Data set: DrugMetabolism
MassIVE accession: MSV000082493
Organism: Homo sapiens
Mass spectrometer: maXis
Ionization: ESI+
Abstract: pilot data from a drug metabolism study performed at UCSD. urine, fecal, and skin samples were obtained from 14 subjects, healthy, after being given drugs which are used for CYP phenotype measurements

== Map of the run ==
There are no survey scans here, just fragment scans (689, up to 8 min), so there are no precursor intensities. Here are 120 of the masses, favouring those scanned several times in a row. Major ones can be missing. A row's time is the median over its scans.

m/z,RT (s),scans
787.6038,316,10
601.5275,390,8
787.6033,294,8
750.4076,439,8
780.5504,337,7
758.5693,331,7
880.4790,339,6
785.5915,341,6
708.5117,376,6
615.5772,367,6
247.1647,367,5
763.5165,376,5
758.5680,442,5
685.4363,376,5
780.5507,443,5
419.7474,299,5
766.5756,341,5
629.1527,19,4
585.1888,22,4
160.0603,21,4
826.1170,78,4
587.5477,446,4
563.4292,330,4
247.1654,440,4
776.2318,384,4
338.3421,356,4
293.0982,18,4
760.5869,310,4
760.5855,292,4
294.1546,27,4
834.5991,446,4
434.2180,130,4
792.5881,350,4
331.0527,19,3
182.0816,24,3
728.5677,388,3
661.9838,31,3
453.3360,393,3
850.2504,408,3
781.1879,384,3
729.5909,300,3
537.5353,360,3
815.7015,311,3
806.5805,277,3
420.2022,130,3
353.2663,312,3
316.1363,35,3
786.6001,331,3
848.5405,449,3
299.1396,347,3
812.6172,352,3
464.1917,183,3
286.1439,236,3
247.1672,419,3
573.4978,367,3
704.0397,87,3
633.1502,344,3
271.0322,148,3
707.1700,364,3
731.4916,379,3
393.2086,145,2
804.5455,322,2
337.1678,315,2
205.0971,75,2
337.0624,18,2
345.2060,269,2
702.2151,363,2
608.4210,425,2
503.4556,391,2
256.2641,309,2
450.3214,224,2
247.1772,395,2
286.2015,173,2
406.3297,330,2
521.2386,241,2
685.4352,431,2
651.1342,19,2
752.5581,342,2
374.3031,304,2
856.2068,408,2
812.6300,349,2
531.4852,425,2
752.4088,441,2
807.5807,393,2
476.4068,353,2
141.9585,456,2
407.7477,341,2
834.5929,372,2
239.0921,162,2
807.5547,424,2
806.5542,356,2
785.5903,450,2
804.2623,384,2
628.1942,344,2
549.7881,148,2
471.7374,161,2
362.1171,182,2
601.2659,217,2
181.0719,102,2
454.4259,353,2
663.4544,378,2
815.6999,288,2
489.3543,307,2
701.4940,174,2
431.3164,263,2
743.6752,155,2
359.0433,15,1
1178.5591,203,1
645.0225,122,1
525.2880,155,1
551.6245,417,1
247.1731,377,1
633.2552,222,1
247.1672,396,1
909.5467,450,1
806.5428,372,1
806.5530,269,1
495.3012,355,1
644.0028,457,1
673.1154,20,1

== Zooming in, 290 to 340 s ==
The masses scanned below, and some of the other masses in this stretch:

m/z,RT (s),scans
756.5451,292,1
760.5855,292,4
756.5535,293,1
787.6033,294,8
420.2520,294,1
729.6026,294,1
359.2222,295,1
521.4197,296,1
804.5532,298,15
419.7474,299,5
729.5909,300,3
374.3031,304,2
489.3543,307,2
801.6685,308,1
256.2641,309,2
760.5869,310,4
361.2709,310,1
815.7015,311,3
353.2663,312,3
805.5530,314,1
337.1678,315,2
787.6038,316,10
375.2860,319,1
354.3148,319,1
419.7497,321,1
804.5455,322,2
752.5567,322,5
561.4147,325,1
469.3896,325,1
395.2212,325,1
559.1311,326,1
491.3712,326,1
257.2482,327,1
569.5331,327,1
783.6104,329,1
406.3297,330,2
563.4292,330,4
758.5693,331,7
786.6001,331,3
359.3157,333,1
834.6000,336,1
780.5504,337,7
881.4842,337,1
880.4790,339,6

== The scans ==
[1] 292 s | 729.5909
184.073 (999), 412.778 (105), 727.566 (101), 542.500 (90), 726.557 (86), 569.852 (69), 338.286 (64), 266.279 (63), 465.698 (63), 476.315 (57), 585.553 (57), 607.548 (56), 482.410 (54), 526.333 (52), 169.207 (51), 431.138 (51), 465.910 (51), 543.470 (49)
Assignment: SM 36:2;O2, C41H81N2O6P, [M+H]+; sphingomyelin by its class-specific fragments.
Annotated peaks:
  m/z 184.073 C5H15NO4P+
  m/z 338.286 C24H36N+
  m/z 476.315 C24H47NO6P+
  m/z 607.548 C34H76N2O4P+

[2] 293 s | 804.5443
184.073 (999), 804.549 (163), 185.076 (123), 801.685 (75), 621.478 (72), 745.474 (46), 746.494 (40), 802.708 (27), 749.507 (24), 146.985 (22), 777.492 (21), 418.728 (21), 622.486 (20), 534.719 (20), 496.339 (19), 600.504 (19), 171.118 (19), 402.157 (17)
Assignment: Probably PC 38:7, C46H78NO8P, as [M+H]+. This scan alone may not settle the call.
Annotated peaks:
  m/z 745.474 C43H70O8P+ (C3H9N lost)
  m/z 804.549 C46H79NO8P+ (precursor)

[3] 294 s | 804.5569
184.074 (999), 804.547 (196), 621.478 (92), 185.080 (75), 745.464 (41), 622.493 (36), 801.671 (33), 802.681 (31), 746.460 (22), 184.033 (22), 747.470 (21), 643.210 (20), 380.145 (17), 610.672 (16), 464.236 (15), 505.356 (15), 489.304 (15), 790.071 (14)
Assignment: [M+H]+ of PC 38:7, C46H78NO8P (rule-based lipid annotation).

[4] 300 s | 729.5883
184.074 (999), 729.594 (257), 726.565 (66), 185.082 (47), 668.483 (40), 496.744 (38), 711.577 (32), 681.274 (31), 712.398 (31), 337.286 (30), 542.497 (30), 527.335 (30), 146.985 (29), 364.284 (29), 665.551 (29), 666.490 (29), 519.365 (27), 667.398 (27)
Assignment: Likely formula C41H81N2O6P ([M+H]+, ion C41H82N2O6P+). Likely class: Sphingolipids.

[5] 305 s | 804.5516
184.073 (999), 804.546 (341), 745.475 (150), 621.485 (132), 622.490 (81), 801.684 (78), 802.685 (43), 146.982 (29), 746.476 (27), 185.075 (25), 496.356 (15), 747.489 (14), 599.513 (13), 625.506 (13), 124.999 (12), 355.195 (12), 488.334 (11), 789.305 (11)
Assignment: Lipid PC 38:7 (C46H78NO8P, [M+H]+); chains and positions are not fixed.
Annotated peaks:
  m/z 745.475 C43H70O8P+ (C3H9N lost)
  m/z 804.546 C46H79NO8P+ (precursor)

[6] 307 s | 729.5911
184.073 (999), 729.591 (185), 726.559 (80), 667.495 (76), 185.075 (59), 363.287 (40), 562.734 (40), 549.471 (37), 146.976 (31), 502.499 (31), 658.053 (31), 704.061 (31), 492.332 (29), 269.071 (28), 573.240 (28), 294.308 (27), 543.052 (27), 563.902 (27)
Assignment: sphingomyelin; SM 36:2;O2; C41H81N2O6P; [M+H]+.

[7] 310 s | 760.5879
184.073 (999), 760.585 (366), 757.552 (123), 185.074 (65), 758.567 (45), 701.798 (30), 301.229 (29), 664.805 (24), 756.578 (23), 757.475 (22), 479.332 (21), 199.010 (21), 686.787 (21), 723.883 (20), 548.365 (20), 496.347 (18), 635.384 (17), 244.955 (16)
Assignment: phosphatidylcholine; PC 34:1; C42H82NO8P; [M+H]+.

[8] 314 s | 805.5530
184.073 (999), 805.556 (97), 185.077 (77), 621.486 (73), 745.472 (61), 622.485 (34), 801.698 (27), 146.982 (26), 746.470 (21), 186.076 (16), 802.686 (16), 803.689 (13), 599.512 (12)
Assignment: Probably PC 38:7, C46H78NO8P, as [M+H]+. The selected precursor is its M+1 isotope peak.

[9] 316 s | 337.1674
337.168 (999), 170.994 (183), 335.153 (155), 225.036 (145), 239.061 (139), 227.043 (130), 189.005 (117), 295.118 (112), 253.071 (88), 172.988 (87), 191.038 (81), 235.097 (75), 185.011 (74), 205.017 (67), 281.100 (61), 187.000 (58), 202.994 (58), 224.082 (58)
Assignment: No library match. Formula: undetermined. Losses from the precursor: C3H6 to 295.118.

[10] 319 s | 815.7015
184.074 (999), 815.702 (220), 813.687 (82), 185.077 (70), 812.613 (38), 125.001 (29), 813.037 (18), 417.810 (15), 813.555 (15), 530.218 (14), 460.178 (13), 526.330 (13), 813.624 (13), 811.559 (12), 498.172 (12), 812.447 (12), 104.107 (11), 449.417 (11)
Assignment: Lipid: SM 42:1;O2 (C47H95N2O6P, [M+H]+). Sum composition; the individual chains are not resolved.

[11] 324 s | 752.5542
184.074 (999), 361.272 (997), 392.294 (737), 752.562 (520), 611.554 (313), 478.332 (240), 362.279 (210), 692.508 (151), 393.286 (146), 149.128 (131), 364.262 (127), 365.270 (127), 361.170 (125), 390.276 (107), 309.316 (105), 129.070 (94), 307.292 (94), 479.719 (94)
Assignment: Tentative composition C43H79NO7P+. Likely class: Glycerophospholipids.
Annotated peaks:
  m/z 129.070 C10H9+
  m/z 309.316 C21H41O+
  m/z 361.272 C23H37O3+
  m/z 362.279 C19H41NO3P+
  m/z 478.332 C24H49NO6P+
  m/z 752.562 C43H79NO7P+ (precursor)

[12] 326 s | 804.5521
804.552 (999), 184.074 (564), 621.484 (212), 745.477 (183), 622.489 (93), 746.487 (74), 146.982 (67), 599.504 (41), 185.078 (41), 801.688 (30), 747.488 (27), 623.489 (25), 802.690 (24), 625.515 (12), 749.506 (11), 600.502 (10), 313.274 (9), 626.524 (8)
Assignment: The ion is C44H80NNaO8P+. Likely class: Glycerophospholipids.
Annotated peaks:
  m/z 146.982 C2H5NaO4P+
  m/z 745.477 C41H71NaO8P+ (C3H9N lost)
  m/z 804.552 C44H80NNaO8P+ (precursor)

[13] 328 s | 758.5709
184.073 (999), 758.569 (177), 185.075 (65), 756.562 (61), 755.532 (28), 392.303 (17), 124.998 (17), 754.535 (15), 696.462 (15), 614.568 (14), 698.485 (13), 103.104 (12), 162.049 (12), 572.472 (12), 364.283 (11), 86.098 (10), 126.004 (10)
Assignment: PC 34:2, C42H80NO8P, [M+H]+; phosphatidylcholine by its class-specific fragments. Sum composition; the individual chains are not resolved.

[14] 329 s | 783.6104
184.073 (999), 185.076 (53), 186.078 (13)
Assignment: Tentative composition C45H85NO7P+. The selected precursor is its M+1 isotope peak.

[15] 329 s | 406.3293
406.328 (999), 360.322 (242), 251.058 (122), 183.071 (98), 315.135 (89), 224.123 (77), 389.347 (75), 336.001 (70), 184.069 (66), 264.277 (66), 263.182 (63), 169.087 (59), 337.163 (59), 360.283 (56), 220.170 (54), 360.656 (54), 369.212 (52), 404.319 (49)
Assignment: Tentative composition C25H44NO3+. This scan alone may not settle the call.

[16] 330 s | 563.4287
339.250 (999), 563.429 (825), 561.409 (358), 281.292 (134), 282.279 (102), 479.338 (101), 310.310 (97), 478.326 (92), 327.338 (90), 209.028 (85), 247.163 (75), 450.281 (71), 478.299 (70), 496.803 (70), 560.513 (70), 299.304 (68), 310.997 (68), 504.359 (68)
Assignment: Likely formula C32H60O6 ([M+Na]+, ion C32H60NaO6+). This scan alone may not settle the call.
Annotated peaks:
  m/z 247.163 C14H24NaO2+
  m/z 563.429 C32H60NaO6+ (precursor)

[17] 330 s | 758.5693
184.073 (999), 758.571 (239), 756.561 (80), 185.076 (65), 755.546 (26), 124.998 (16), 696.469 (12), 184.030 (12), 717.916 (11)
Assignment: Level 3: PC 34:2 | C42H80NO8P | [M+H]+.

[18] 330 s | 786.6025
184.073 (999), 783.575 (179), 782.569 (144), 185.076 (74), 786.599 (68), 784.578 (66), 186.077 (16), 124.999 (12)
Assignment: [M+H]+ of PC 36:2, C44H84NO8P (rule-based lipid annotation).

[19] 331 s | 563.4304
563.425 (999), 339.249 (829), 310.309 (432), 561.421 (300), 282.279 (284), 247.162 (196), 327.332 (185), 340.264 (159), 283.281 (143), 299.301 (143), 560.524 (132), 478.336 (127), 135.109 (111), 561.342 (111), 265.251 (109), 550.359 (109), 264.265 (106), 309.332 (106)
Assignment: Tentative composition C32H60NaO6+. This scan alone may not settle the call.

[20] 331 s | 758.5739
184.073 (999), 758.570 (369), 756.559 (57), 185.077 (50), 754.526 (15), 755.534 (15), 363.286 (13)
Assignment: A weak lead: PC 34:2, C42H80NO8P, [M+H]+.

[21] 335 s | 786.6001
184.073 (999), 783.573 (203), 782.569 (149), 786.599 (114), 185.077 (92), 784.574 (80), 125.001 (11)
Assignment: phosphatidylcholine; PC 36:2; C44H84NO8P; [M+H]+.

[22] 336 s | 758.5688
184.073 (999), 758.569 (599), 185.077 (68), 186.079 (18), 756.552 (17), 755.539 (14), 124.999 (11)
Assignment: Lipid: PC 34:2 (C42H80NO8P, [M+H]+).

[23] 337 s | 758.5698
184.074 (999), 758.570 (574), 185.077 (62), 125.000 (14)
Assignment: A weak lead: PC 34:2, C42H80NO8P, [M+H]+.

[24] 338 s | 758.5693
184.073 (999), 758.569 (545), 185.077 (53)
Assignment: Likely formula C42H80NO8P ([M+H]+, ion C42H81NO8P+). Likely class: Glycerophospholipids.

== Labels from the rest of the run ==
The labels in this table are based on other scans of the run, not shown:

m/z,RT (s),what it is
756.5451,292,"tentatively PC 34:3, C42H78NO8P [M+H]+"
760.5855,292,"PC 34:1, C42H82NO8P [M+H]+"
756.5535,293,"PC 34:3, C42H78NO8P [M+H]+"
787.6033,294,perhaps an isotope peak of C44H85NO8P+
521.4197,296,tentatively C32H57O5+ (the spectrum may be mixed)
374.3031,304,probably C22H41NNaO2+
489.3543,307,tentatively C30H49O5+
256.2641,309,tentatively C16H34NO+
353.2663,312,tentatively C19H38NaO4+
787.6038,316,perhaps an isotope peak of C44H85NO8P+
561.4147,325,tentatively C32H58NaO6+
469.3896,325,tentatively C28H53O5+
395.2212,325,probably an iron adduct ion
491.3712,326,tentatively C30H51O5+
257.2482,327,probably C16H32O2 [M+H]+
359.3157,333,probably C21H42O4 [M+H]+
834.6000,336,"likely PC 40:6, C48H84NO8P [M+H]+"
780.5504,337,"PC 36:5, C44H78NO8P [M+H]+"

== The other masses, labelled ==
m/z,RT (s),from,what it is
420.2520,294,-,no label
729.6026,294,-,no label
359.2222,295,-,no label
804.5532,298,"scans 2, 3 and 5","likely PC 38:7, C46H78NO8P [M+H]+"
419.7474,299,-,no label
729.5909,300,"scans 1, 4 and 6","SM 36:2;O2, C41H81N2O6P [M+H]+"
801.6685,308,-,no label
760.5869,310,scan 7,"PC 34:1, C42H82NO8P [M+H]+"
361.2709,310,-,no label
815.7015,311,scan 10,"SM 42:1;O2, C47H95N2O6P [M+H]+"
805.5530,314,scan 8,perhaps an isotope peak of C46H79NO8P+
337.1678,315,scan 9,no label
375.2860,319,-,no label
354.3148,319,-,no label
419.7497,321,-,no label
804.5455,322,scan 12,C44H80NNaO8P+
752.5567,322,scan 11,tentatively C43H79NO7P+
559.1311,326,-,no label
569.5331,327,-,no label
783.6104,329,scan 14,perhaps an isotope peak of C45H85NO7P+
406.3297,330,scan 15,tentatively C25H44NO3+
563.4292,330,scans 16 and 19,probably C32H60O6 [M+Na]+
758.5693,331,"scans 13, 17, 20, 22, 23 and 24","PC 34:2, C42H80NO8P [M+H]+"
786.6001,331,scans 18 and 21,"PC 36:2, C44H84NO8P [M+H]+"
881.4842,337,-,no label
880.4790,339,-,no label